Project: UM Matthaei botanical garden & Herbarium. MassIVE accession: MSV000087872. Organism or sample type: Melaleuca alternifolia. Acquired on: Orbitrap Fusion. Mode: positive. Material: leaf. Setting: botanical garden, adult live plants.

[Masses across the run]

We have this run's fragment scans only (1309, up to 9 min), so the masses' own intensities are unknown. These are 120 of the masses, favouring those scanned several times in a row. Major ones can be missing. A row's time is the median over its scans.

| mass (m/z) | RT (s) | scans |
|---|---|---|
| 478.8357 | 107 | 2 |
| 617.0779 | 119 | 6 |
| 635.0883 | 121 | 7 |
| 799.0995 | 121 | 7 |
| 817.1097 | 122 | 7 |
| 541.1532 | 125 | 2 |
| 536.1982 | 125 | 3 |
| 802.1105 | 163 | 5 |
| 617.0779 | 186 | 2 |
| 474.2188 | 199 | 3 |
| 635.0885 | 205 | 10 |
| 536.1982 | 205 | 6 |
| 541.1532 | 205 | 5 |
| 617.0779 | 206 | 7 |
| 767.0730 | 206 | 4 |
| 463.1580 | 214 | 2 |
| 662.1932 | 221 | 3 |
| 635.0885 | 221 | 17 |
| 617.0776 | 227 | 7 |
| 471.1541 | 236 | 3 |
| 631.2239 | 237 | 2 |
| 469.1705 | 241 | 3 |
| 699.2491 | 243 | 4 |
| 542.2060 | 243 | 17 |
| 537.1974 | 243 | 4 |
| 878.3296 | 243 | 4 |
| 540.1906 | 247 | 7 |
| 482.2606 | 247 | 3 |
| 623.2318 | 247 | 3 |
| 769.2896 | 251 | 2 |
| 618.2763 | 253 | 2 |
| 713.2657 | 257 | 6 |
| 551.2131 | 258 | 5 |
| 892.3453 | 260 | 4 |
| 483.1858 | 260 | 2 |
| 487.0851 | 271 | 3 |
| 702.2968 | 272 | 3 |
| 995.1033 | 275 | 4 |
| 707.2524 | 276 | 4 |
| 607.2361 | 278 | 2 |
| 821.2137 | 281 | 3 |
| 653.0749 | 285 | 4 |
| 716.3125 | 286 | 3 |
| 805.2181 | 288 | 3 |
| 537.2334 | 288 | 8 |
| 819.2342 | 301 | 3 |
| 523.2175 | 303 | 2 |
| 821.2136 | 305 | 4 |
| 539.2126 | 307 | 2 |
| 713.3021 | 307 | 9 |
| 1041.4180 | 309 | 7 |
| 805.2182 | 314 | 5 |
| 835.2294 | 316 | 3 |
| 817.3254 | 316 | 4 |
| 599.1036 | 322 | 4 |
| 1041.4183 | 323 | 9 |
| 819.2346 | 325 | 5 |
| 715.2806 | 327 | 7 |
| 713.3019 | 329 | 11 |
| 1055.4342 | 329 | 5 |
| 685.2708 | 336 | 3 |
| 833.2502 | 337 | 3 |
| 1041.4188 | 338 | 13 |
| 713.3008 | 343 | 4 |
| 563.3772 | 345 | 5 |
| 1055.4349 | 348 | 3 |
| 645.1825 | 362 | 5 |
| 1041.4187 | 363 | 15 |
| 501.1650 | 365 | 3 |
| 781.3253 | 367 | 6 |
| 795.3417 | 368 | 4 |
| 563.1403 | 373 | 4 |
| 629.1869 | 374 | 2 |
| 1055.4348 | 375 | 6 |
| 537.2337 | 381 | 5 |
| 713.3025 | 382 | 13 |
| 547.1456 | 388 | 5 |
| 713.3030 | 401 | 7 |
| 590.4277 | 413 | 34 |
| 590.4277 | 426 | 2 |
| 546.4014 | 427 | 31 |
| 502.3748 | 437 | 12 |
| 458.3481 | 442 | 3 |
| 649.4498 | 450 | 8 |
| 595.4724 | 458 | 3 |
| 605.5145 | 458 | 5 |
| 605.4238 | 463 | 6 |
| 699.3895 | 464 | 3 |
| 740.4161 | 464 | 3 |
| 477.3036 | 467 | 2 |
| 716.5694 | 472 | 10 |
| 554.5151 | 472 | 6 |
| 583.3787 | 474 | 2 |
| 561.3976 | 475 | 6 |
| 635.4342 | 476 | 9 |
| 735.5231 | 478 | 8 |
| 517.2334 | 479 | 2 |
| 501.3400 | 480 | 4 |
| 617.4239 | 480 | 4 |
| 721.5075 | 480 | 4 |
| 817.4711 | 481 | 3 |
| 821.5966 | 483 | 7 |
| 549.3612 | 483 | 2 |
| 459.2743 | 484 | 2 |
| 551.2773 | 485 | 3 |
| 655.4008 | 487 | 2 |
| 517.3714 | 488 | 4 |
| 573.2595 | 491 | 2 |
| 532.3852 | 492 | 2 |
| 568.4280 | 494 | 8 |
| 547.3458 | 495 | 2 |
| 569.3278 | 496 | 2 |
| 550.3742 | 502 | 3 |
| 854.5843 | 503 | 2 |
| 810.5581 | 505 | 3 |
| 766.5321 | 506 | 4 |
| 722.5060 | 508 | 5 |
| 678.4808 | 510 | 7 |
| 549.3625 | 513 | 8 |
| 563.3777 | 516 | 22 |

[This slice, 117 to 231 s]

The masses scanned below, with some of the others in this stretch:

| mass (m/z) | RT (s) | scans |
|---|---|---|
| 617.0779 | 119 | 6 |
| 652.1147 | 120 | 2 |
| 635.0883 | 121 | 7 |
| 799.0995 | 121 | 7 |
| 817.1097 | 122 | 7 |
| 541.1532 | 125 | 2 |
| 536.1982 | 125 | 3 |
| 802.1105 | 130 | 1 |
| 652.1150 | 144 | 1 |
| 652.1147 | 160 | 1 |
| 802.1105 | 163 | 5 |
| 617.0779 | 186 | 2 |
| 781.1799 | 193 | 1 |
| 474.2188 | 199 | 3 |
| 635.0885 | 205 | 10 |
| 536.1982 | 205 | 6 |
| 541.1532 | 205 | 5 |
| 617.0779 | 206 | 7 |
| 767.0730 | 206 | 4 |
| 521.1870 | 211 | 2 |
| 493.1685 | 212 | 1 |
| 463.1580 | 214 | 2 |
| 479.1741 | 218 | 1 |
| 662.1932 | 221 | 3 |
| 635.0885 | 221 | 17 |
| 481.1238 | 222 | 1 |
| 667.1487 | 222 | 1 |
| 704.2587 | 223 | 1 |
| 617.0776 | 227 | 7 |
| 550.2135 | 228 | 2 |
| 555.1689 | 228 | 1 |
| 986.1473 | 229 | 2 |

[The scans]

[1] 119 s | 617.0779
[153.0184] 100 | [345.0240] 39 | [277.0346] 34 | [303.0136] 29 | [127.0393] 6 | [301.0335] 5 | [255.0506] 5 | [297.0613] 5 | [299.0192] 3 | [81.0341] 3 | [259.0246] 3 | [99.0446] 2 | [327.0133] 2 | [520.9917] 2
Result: Ion C27H21O17+, likely [M+H]+ of C27H20O17; structure open. Confidence 0.71. Class: Tannins.
Peaks: 345.0240 C16H9O9+; 301.0335 C15H9O7+; 297.0613 C13H13O8+; 277.0346 C13H9O7+; 255.0506 C11H11O7+; 153.0184 C7H5O4+; 127.0393 C6H7O3+

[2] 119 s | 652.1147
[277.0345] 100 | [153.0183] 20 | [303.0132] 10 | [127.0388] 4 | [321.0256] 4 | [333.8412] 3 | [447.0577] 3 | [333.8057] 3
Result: Ion C27H26NO18+, likely [M+NH4]+ of C27H22O18; structure open. Confidence 0.99.
Chance of each structure for C27H22O18 [M+NH4]+: 10% Strictinin, O=C(OC1OC2COC(=O)c3cc(O)c(O)c(O)c3-c3c(cc(O)c(O)c3O)C(=O)OC2C(O)C1O)c1cc(O)c(O)c(O)c1; 5% sanguiin h4, O=C(OC1OC(CO)C(O)C2OC(=O)c3cc(O)c(O)c(O)c3-c3c(cc(O)c(O)c3O)C(=O)OC12)c1cc(O)c(O)c(O)c1; 4% O=C(OC1C(O)OC2COC(=O)c3cc(O)c(O)c(O)c3-c3c(cc(O)c(O)c3O)C(=O)OC2C1O)c1cc(O)c(O)c(O)c1; 4% Hippomannin A, O=CC(OC(=O)c1cc(O)c(O)c(O)c1)C(O)C1OC(=O)c2cc(O)c(O)c(O)c2-c2c(cc(O)c(O)c2O)C(=O)OCC1O; 77% something else
Peaks: 277.0345 C13H9O7+; 153.0183 C7H5O4+; 127.0388 C6H7O3+

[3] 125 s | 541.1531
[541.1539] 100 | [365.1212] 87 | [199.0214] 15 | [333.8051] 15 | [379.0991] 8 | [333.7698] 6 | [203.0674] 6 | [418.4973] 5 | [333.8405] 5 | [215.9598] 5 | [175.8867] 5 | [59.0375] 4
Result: Ion C22H30NaO14+, likely [M+Na]+ of C22H30O14; structure open. Confidence 0.96.
Peaks: 541.1539 precursor; 379.0991 C16H20NaO9+; 365.1212 C16H22NaO8+; 203.0674 C10H12NaO3+; 199.0214 C6H8NaO6+

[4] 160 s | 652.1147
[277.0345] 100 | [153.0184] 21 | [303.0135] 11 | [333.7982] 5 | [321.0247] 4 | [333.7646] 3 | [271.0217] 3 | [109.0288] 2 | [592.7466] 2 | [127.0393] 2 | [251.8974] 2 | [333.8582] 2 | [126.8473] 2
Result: Ion C27H26NO18+, likely [M+NH4]+ of C27H22O18; structure open. Confidence 0.98.
Chance of each structure for C27H22O18 [M+NH4]+: 10% Strictinin, O=C(OC1OC2COC(=O)c3cc(O)c(O)c(O)c3-c3c(cc(O)c(O)c3O)C(=O)OC2C(O)C1O)c1cc(O)c(O)c(O)c1; 5% sanguiin h4, O=C(OC1OC(CO)C(O)C2OC(=O)c3cc(O)c(O)c(O)c3-c3c(cc(O)c(O)c3O)C(=O)OC12)c1cc(O)c(O)c(O)c1; 4% O=C(OC1C(O)OC2COC(=O)c3cc(O)c(O)c(O)c3-c3c(cc(O)c(O)c3O)C(=O)OC2C1O)c1cc(O)c(O)c(O)c1; 4% Hippomannin A, O=CC(OC(=O)c1cc(O)c(O)c(O)c1)C(O)C1OC(=O)c2cc(O)c(O)c(O)c2-c2c(cc(O)c(O)c2O)C(=O)OCC1O; 77% something else
Peaks: 277.0345 C13H9O7+; 153.0184 C7H5O4+

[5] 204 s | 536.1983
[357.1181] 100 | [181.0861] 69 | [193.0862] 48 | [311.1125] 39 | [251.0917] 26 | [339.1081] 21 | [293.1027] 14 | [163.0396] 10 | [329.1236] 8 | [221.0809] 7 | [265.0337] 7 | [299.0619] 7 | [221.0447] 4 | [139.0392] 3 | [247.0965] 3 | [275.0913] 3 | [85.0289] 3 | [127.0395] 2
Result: Ion C22H34NO14+, likely [M+NH4]+ of C22H30O14; structure open. Confidence 0.95.
Peaks: 357.1181 C16H21O9+; 339.1081 C16H19O8+; 329.1236 C15H21O8+; 311.1125 C15H19O7+; 299.0619 C9H15O11+; 293.1027 C15H17O6+; 265.0337 C12H9O7+; 251.0917 C13H15O5+; 221.0809 C12H13O4+; 193.0862 C11H13O3+; 181.0861 C10H13O3+; 163.0396 C9H7O3+

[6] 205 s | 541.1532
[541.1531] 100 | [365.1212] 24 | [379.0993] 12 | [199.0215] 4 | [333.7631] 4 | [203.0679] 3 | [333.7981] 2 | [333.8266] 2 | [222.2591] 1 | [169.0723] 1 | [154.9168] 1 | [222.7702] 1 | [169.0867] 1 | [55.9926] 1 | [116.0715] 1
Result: Elutes with scan 5, and the two masses fit one molecule, C22H30O14, as [M+NH4]+ there and [M+Na]+ here. The ion is then C22H30NaO14+.
Peaks: 541.1531 precursor; 379.0993 C16H20NaO9+; 365.1212 C16H22NaO8+; 203.0679 C10H12NaO3+; 199.0215 C6H8NaO6+; 169.0867 C9H13O3+

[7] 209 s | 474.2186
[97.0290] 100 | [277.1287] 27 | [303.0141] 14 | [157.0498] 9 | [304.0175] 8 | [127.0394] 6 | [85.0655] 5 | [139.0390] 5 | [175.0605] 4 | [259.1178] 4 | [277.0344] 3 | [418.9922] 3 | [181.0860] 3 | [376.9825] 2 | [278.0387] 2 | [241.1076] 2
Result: Ion C18H36NO13+, likely [M+NH4]+ of C18H32O13; structure open. Confidence 0.96.
Peaks: 277.1287 C12H21O7+; 157.0498 C7H9O4+; 139.0390 C7H7O3+; 127.0394 C6H7O3+; 97.0290 C5H5O2+; 85.0655 C5H9O+

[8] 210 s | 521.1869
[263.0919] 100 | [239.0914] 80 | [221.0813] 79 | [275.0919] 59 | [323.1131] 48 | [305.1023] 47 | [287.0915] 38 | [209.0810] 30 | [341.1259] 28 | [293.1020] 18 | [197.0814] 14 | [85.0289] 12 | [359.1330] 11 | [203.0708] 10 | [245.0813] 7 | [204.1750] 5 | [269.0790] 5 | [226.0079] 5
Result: Ion C22H33O14+, likely [M+H]+ of C22H32O14; structure open. Confidence 0.99. Class: Organooxygen compounds.
Peaks: 359.1330 C16H23O9+; 323.1131 C16H19O7+; 293.1020 C15H17O6+; 275.0919 C15H15O5+; 263.0919 C14H15O5+; 245.0813 C14H13O4+; 239.0914 C12H15O5+; 221.0813 C12H13O4+; 209.0810 C11H13O4+; 203.0708 C12H11O3+; 197.0814 C10H13O4+; 85.0289 C4H5O2+

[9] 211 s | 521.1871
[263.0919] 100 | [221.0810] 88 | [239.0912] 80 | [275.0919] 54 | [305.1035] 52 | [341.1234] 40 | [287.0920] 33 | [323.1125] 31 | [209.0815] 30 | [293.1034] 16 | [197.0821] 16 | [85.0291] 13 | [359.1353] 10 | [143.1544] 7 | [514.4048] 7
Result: Ion C22H33O14+, likely [M+H]+ of C22H32O14; structure open. Confidence 0.99. Class: Organooxygen compounds.
Peaks: 359.1353 C16H23O9+; 341.1234 C16H21O8+; 323.1125 C16H19O7+; 293.1034 C15H17O6+; 275.0919 C15H15O5+; 263.0919 C14H15O5+; 239.0912 C12H15O5+; 221.0810 C12H13O4+; 209.0815 C11H13O4+; 85.0291 C4H5O2+

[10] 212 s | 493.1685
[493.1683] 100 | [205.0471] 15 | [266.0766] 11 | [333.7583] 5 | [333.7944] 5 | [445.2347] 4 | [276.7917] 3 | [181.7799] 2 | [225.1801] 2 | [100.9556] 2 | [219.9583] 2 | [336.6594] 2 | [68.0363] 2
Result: Composition C22H30NaO11+; not identified further. A better scan would help confirm this.

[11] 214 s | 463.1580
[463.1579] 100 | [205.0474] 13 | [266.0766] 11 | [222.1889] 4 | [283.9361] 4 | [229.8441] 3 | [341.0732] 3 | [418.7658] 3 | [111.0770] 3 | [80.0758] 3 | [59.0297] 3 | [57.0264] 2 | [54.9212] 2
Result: Composition C21H28NaO10+; not identified further. A better scan would help confirm this.

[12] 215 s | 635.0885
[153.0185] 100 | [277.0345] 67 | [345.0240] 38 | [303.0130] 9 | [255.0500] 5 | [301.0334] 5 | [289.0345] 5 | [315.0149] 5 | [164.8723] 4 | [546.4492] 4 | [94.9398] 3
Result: Ion C27H23O18+, likely [M+H]+ of C27H22O18; structure open. Confidence 0.99. Class: Tannins.
Chance of each structure for C27H22O18 [M+H]+: 10% Punicacortein B, O=C(OCC(O)C(O)C1OC(=O)c2cc(O)c(O)c(O)c2-c2c(O)c(O)c(O)c3c2C(=O)OC1C3O)c1cc(O)c(O)c(O)c1; 9% Punicacortein A, O=C(OC(CO)C(O)C1OC(=O)c2cc(O)c(O)c(O)c2-c2c(O)c(O)c(O)c3c2C(=O)OC1C3O)c1cc(O)c(O)c(O)c1; 7% O=CC(O)C(OC(=O)c1cc(O)c(O)c(O)c1)C1OC(=O)c2cc(O)c(O)c(O)c2-c2c(cc(O)c(O)c2O)C(=O)OCC1O; 5% Hippomannin A, O=CC(OC(=O)c1cc(O)c(O)c(O)c1)C(O)C1OC(=O)c2cc(O)c(O)c(O)c2-c2c(cc(O)c(O)c2O)C(=O)OCC1O; 69% something else
Peaks: 345.0240 C16H9O9+; 301.0334 C15H9O7+; 289.0345 C14H9O7+; 277.0345 C13H9O7+; 255.0500 C11H11O7+; 153.0185 C7H5O4+

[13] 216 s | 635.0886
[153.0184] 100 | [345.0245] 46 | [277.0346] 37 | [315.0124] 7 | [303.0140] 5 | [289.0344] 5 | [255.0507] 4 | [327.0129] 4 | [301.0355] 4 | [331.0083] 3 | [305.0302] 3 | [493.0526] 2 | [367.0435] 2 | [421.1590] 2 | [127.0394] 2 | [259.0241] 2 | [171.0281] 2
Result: Composition C27H23O18+; not identified further. Confidence 1.00. Class: Tannins.
Peaks: 345.0245 C16H9O9+; 289.0344 C14H9O7+; 277.0346 C13H9O7+; 255.0507 C11H11O7+; 153.0184 C7H5O4+

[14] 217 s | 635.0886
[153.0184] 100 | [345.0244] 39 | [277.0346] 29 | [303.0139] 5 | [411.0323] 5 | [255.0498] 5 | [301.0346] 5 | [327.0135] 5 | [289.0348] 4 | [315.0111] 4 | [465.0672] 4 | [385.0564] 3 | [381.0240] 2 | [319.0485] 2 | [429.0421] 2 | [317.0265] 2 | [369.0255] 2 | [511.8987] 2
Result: Ion C27H23O18+, likely [M+H]+ of C27H22O18; structure open. Confidence 0.98. Class: Tannins.
Chance of each structure for C27H22O18 [M+H]+: 10% Punicacortein B, O=C(OCC(O)C(O)C1OC(=O)c2cc(O)c(O)c(O)c2-c2c(O)c(O)c(O)c3c2C(=O)OC1C3O)c1cc(O)c(O)c(O)c1; 9% Punicacortein A, O=C(OC(CO)C(O)C1OC(=O)c2cc(O)c(O)c(O)c2-c2c(O)c(O)c(O)c3c2C(=O)OC1C3O)c1cc(O)c(O)c(O)c1; 7% O=CC(O)C(OC(=O)c1cc(O)c(O)c(O)c1)C1OC(=O)c2cc(O)c(O)c(O)c2-c2c(cc(O)c(O)c2O)C(=O)OCC1O; 5% Hippomannin A, O=CC(OC(=O)c1cc(O)c(O)c(O)c1)C(O)C1OC(=O)c2cc(O)c(O)c(O)c2-c2c(cc(O)c(O)c2O)C(=O)OCC1O; 69% something else
Peaks: 465.0672 C20H17O13+; 345.0244 C16H9O9+; 301.0346 C15H9O7+; 289.0348 C14H9O7+; 277.0346 C13H9O7+; 255.0498 C11H11O7+; 153.0184 C7H5O4+

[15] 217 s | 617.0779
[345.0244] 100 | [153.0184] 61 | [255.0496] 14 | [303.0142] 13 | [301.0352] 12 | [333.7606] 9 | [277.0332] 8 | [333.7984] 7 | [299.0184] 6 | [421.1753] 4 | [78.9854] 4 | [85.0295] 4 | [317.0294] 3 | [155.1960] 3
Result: Ion C27H21O17+, likely [M+H]+ of C27H20O17; structure open. Confidence 0.73. Class: Tannins.
Peaks: 345.0244 C16H9O9+; 301.0352 C15H9O7+; 277.0332 C13H9O7+; 255.0496 C11H11O7+; 153.0184 C7H5O4+

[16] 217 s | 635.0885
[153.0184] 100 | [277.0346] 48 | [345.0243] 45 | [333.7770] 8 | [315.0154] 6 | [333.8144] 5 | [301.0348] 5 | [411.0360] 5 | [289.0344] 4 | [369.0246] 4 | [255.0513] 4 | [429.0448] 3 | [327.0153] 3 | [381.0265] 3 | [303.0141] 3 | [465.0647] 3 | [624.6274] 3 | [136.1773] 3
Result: Ion C27H23O18+, likely [M+H]+ of C27H22O18; structure open. Confidence 0.98. Class: Tannins.
Chance of each structure for C27H22O18 [M+H]+: 10% Punicacortein B, O=C(OCC(O)C(O)C1OC(=O)c2cc(O)c(O)c(O)c2-c2c(O)c(O)c(O)c3c2C(=O)OC1C3O)c1cc(O)c(O)c(O)c1; 9% Punicacortein A, O=C(OC(CO)C(O)C1OC(=O)c2cc(O)c(O)c(O)c2-c2c(O)c(O)c(O)c3c2C(=O)OC1C3O)c1cc(O)c(O)c(O)c1; 7% O=CC(O)C(OC(=O)c1cc(O)c(O)c(O)c1)C1OC(=O)c2cc(O)c(O)c(O)c2-c2c(cc(O)c(O)c2O)C(=O)OCC1O; 5% Hippomannin A, O=CC(OC(=O)c1cc(O)c(O)c(O)c1)C(O)C1OC(=O)c2cc(O)c(O)c(O)c2-c2c(cc(O)c(O)c2O)C(=O)OCC1O; 69% something else
Peaks: 411.0360 C20H11O10+; 345.0243 C16H9O9+; 301.0348 C15H9O7+; 277.0346 C13H9O7+; 153.0184 C7H5O4+

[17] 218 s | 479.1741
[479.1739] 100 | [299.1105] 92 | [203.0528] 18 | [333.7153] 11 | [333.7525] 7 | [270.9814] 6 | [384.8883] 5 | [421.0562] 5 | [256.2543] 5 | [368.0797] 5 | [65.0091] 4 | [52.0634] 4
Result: Best ion formula, uncertain: C18H32NaO13+. Confidence 0.51.
Chance of each structure for C18H32O13 [M+Na]+: 12% CC1OC(OC2C(O)C(C)OC(OC3C(O)OC(CO)C(O)C3O)C2O)C(O)CC1O; 88% something else
Peaks: 479.1739 precursor; 299.1105 C12H20NaO7+; 203.0528 C6H12NaO6+

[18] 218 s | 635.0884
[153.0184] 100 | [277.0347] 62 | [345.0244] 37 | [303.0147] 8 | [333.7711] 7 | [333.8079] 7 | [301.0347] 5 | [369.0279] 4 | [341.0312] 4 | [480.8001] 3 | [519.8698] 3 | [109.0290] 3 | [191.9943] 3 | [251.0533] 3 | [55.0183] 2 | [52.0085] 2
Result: Ion C27H23O18+, likely [M+H]+ of C27H22O18; structure open. Confidence 0.97. Class: Tannins.
Chance of each structure for C27H22O18 [M+H]+: 10% Punicacortein B, O=C(OCC(O)C(O)C1OC(=O)c2cc(O)c(O)c(O)c2-c2c(O)c(O)c(O)c3c2C(=O)OC1C3O)c1cc(O)c(O)c(O)c1; 9% Punicacortein A, O=C(OC(CO)C(O)C1OC(=O)c2cc(O)c(O)c(O)c2-c2c(O)c(O)c(O)c3c2C(=O)OC1C3O)c1cc(O)c(O)c(O)c1; 7% O=CC(O)C(OC(=O)c1cc(O)c(O)c(O)c1)C1OC(=O)c2cc(O)c(O)c(O)c2-c2c(cc(O)c(O)c2O)C(=O)OCC1O; 5% Hippomannin A, O=CC(OC(=O)c1cc(O)c(O)c(O)c1)C(O)C1OC(=O)c2cc(O)c(O)c(O)c2-c2c(cc(O)c(O)c2O)C(=O)OCC1O; 69% something else
Peaks: 345.0244 C16H9O9+; 301.0347 C15H9O7+; 277.0347 C13H9O7+; 153.0184 C7H5O4+

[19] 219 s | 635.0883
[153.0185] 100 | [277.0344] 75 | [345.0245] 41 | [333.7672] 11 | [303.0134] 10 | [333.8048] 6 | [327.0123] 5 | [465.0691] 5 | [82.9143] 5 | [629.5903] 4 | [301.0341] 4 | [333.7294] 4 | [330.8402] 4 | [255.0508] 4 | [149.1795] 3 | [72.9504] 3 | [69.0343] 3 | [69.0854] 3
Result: Ion C27H23O18+, likely [M+H]+ of C27H22O18; structure open. Confidence 0.98. Class: Tannins.
Chance of each structure for C27H22O18 [M+H]+: 10% Punicacortein B, O=C(OCC(O)C(O)C1OC(=O)c2cc(O)c(O)c(O)c2-c2c(O)c(O)c(O)c3c2C(=O)OC1C3O)c1cc(O)c(O)c(O)c1; 9% Punicacortein A, O=C(OC(CO)C(O)C1OC(=O)c2cc(O)c(O)c(O)c2-c2c(O)c(O)c(O)c3c2C(=O)OC1C3O)c1cc(O)c(O)c(O)c1; 7% O=CC(O)C(OC(=O)c1cc(O)c(O)c(O)c1)C1OC(=O)c2cc(O)c(O)c(O)c2-c2c(cc(O)c(O)c2O)C(=O)OCC1O; 5% Hippomannin A, O=CC(OC(=O)c1cc(O)c(O)c(O)c1)C(O)C1OC(=O)c2cc(O)c(O)c(O)c2-c2c(cc(O)c(O)c2O)C(=O)OCC1O; 69% something else
Peaks: 465.0691 C20H17O13+; 345.0245 C16H9O9+; 301.0341 C15H9O7+; 277.0344 C13H9O7+; 153.0185 C7H5O4+

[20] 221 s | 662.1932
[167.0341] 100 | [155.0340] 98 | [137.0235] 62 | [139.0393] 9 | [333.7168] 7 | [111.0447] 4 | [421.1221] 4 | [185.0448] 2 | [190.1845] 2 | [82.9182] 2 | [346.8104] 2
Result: Ion C27H36NO18+, likely [M+NH4]+ of C27H32O18; structure open. Confidence 0.94.
Peaks: 167.0341 C8H7O4+; 155.0340 C7H7O4+; 139.0393 C7H7O3+; 137.0235 C7H5O3+; 111.0447 C6H7O2+

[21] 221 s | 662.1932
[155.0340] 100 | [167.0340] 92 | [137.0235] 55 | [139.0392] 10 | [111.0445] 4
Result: Ion C27H36NO18+, likely [M+NH4]+ of C27H32O18; structure open. Confidence 0.94.
Peaks: 167.0340 C8H7O4+; 155.0340 C7H7O4+; 139.0392 C7H7O3+; 137.0235 C7H5O3+

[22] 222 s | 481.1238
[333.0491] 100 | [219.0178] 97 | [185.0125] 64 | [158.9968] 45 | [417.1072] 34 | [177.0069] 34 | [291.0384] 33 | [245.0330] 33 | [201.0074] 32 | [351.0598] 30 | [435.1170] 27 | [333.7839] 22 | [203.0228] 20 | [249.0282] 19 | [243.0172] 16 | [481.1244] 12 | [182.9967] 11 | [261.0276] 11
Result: Precursor loses CH2O2 to 435.1170, CH2O2 + H2O to 417.1072.

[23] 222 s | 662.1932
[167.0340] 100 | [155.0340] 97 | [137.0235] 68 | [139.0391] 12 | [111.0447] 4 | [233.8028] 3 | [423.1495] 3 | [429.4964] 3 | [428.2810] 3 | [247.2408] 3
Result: Ion C27H36NO18+, likely [M+NH4]+ of C27H32O18; structure open. Confidence 0.94.
Peaks: 167.0340 C8H7O4+; 155.0340 C7H7O4+; 139.0391 C7H7O3+; 137.0235 C7H5O3+

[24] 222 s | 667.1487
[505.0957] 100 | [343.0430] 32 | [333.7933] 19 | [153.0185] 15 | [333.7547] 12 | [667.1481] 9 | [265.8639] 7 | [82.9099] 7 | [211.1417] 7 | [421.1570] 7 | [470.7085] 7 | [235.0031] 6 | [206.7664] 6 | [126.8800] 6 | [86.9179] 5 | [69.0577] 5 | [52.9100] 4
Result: Elutes with scan 20, and the two masses fit one molecule, C27H32O18, as [M+NH4]+ there and [M+Na]+ here. So this ion is probably C27H32NaO18+.
Peaks: 667.1481 precursor; 505.0957 C21H22NaO13+; 343.0430 C15H12NaO8+; 153.0185 C7H5O4+

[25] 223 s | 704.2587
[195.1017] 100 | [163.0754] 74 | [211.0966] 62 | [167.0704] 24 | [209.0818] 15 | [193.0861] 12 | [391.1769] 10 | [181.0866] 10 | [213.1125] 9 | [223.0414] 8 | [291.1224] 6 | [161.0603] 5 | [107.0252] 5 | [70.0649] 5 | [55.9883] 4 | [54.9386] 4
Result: Tentative formulas, best first: C38H39N3NaO9+ 0.29.

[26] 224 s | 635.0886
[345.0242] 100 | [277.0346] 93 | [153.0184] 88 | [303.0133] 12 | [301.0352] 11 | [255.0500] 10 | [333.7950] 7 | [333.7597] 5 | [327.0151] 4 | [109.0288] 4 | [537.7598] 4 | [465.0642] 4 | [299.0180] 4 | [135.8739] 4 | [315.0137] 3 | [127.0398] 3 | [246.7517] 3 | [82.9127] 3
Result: Ion C27H23O18+, likely [M+H]+ of C27H22O18; structure open. Confidence 0.98. Class: Tannins.
Chance of each structure for C27H22O18 [M+H]+: 10% Punicacortein B, O=C(OCC(O)C(O)C1OC(=O)c2cc(O)c(O)c(O)c2-c2c(O)c(O)c(O)c3c2C(=O)OC1C3O)c1cc(O)c(O)c(O)c1; 9% Punicacortein A, O=C(OC(CO)C(O)C1OC(=O)c2cc(O)c(O)c(O)c2-c2c(O)c(O)c(O)c3c2C(=O)OC1C3O)c1cc(O)c(O)c(O)c1; 7% O=CC(O)C(OC(=O)c1cc(O)c(O)c(O)c1)C1OC(=O)c2cc(O)c(O)c(O)c2-c2c(cc(O)c(O)c2O)C(=O)OCC1O; 5% Hippomannin A, O=CC(OC(=O)c1cc(O)c(O)c(O)c1)C(O)C1OC(=O)c2cc(O)c(O)c(O)c2-c2c(cc(O)c(O)c2O)C(=O)OCC1O; 69% something else
Peaks: 345.0242 C16H9O9+; 301.0352 C15H9O7+; 277.0346 C13H9O7+; 255.0500 C11H11O7+; 153.0184 C7H5O4+; 109.0288 C6H5O2+

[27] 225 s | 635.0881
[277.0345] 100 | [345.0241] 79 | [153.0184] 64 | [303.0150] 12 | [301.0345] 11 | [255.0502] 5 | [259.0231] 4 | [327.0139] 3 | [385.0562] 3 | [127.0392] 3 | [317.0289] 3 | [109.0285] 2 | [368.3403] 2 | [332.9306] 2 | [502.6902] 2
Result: Composition C27H23O18+; not identified further. Confidence 1.00. Class: Tannins.
Peaks: 345.0241 C16H9O9+; 301.0345 C15H9O7+; 277.0345 C13H9O7+; 255.0502 C11H11O7+; 153.0184 C7H5O4+

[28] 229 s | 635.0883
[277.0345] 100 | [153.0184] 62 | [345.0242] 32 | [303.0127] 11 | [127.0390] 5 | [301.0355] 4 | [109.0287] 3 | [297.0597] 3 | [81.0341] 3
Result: Composition C27H23O18+; not identified further. Confidence 1.00. Class: Tannins.
Peaks: 345.0242 C16H9O9+; 277.0345 C13H9O7+; 153.0184 C7H5O4+; 127.0390 C6H7O3+

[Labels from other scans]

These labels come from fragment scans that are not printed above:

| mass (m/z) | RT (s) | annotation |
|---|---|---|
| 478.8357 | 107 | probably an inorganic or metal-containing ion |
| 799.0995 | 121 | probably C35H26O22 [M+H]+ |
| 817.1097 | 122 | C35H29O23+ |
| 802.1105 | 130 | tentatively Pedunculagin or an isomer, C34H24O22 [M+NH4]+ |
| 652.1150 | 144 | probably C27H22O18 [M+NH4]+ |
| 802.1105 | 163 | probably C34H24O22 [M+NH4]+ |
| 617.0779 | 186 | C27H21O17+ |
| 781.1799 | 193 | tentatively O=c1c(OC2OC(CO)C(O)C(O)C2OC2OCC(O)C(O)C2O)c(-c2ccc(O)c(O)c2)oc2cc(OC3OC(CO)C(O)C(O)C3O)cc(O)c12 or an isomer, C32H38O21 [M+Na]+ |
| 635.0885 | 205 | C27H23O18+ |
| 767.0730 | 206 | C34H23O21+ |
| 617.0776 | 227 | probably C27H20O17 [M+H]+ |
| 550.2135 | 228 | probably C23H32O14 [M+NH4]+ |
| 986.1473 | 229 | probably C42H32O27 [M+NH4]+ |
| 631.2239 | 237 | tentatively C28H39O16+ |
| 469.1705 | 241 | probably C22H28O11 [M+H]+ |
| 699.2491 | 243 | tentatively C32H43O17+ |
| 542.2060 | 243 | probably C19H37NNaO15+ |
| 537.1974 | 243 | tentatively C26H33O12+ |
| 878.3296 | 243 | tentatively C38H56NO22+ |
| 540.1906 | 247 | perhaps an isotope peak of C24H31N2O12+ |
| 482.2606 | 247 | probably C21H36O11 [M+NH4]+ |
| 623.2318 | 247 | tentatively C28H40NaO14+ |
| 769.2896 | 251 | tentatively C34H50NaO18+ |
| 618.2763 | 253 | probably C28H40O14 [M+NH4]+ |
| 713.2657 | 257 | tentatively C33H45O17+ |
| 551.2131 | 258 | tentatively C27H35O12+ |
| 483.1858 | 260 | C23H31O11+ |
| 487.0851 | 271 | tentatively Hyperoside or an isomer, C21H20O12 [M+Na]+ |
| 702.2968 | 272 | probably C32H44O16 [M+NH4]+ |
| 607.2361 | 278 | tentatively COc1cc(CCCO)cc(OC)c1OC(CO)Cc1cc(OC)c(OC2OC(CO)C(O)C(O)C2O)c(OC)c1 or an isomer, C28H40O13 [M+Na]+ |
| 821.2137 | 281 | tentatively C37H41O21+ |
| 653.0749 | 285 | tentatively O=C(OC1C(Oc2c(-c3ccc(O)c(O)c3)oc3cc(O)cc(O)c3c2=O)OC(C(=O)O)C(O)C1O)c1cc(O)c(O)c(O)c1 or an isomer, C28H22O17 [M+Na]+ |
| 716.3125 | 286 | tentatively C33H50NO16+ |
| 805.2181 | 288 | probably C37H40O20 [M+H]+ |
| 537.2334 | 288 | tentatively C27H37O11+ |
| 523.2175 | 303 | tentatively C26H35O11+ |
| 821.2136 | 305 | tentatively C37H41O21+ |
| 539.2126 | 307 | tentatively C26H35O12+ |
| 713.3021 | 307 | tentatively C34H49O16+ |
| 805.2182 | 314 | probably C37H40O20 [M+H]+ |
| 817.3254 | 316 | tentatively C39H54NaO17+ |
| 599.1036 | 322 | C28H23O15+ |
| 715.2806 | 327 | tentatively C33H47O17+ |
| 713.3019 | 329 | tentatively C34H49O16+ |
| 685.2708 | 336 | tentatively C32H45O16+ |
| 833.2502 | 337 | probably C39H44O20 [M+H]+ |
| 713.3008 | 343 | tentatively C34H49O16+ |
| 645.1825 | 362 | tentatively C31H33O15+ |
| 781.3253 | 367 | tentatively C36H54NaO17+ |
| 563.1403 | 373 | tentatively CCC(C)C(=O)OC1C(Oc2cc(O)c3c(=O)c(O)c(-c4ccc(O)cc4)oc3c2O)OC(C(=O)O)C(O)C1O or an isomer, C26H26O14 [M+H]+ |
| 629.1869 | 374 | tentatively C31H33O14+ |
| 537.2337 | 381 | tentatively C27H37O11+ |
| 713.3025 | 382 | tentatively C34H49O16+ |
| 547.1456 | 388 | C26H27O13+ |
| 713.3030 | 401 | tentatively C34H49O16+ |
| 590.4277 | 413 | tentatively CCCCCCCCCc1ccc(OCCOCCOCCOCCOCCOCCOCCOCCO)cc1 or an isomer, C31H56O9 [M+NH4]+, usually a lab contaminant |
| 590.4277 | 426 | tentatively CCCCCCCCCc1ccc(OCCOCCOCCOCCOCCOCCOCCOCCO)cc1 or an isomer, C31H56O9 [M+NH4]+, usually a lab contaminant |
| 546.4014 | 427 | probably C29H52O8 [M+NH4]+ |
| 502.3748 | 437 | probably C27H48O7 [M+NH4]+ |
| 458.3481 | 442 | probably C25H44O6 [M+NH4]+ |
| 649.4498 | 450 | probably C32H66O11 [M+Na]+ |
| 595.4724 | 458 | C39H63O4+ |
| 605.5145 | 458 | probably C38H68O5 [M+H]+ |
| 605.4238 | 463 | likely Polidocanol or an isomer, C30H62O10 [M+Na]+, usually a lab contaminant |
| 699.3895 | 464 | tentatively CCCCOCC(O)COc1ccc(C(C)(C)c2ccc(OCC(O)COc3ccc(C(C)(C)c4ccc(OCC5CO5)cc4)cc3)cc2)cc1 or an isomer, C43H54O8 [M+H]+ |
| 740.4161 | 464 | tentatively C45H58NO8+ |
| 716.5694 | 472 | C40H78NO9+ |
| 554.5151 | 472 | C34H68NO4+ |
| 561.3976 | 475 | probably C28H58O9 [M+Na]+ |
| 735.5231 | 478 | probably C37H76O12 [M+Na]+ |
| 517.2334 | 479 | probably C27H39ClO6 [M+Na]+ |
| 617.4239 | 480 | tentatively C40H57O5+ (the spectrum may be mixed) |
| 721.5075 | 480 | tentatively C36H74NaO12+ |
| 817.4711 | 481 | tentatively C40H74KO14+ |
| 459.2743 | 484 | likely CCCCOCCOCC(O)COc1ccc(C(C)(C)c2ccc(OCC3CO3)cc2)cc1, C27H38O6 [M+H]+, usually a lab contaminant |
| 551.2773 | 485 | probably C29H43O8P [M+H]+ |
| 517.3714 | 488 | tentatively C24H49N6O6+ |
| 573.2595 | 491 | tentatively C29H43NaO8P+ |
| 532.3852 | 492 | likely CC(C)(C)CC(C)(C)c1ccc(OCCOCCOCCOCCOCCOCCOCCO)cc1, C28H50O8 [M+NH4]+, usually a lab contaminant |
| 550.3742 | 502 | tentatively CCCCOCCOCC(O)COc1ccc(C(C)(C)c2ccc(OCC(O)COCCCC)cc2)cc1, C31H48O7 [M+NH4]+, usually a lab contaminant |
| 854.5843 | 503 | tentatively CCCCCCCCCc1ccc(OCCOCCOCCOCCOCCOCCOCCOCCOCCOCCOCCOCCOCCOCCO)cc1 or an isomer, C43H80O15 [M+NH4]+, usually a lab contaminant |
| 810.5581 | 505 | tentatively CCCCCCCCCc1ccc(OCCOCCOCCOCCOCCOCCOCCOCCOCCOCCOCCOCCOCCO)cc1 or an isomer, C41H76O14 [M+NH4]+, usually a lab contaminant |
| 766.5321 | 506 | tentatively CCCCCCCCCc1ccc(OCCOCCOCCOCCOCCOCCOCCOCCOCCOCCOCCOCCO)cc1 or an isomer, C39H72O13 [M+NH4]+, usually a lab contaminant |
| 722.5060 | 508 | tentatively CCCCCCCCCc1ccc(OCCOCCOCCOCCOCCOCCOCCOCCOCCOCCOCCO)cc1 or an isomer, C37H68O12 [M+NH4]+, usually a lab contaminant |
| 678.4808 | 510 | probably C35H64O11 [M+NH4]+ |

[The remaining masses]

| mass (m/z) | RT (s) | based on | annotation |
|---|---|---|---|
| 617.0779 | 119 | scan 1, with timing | probably [M+H-H2O]+ of the molecule that gives 652.1147 (C27H22O18) |
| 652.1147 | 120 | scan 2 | probably C27H22O18 [M+NH4]+ |
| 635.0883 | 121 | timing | probably [M+H]+ of the molecule that gives 652.1147 (C27H22O18) |
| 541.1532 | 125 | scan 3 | probably C22H30O14 [M+Na]+ |
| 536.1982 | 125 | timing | probably [M+NH4]+ of the molecule that gives 541.1532 (C22H30O14) |
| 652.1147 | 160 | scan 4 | probably C27H22O18 [M+NH4]+ |
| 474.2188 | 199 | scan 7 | probably C18H32O13 [M+NH4]+ |
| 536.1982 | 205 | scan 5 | probably C22H30O14 [M+NH4]+ |
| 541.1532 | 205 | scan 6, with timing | probably [M+Na]+ of the molecule that gives 536.1982 (C22H30O14) |
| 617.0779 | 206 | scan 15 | probably C27H20O17 [M+H]+ |
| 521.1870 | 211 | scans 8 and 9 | probably C22H32O14 [M+H]+ |
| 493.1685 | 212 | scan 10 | probably C22H30NaO11+ |
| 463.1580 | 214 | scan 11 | probably C21H28NaO10+ |
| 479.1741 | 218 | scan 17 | tentatively C18H32NaO13+ |
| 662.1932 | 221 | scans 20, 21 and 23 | probably C27H32O18 [M+NH4]+ |
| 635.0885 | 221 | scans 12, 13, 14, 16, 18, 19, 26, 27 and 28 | probably C27H22O18 [M+H]+ |
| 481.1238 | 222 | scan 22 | no label |
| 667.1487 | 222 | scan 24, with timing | probably [M+Na]+ of the molecule that gives 662.1932 (C27H32O18) |
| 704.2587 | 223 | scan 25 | no label |
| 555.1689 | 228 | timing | probably [M+Na]+ of the molecule that gives 550.2135 (C23H32O14) |
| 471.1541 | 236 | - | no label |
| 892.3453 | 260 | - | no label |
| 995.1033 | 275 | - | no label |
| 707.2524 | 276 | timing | probably [M+Na]+ of the molecule that gives 702.2968 (C32H44O16) |
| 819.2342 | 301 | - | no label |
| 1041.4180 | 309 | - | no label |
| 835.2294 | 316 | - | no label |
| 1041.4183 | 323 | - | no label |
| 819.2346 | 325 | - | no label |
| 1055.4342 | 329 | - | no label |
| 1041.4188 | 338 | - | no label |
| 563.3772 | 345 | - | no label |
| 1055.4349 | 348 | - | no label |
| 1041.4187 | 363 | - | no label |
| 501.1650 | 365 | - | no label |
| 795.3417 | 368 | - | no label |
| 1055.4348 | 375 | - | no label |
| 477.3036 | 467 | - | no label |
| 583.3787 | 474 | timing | probably [M+2Na-H]+ of the molecule that gives 561.3976 (C28H58O9) |
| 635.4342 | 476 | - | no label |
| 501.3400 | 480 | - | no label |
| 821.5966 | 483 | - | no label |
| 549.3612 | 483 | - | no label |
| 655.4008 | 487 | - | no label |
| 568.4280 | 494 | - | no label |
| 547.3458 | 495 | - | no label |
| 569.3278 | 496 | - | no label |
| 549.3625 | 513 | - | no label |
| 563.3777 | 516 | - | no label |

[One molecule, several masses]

- At 120 s, 3 masses probably come from one molecule, C27H22O18: 652.1147 [M+NH4]+, 635.0883 [M+H]+ and 617.0779 [M+H-H2O]+.
- At 125 s, 2 masses probably come from one molecule, C22H30O14: 541.1532 [M+Na]+ and 536.1982 [M+NH4]+.
- At 205 s, 2 masses probably come from one molecule, C22H30O14: 536.1982 [M+NH4]+ and 541.1532 [M+Na]+.
- At 221 s, 2 masses probably come from one molecule, C27H32O18: 662.1932 [M+NH4]+ and 667.1487 [M+Na]+.
- At 228 s, 2 masses probably come from one molecule, C23H32O14: 550.2135 [M+NH4]+ and 555.1689 [M+Na]+.
- At 272 s, 2 masses probably come from one molecule, C32H44O16: 702.2968 [M+NH4]+ and 707.2524 [M+Na]+.
- At 475 s, 2 masses probably come from one molecule, C28H58O9: 561.3976 [M+Na]+ and 583.3787 [M+2Na-H]+.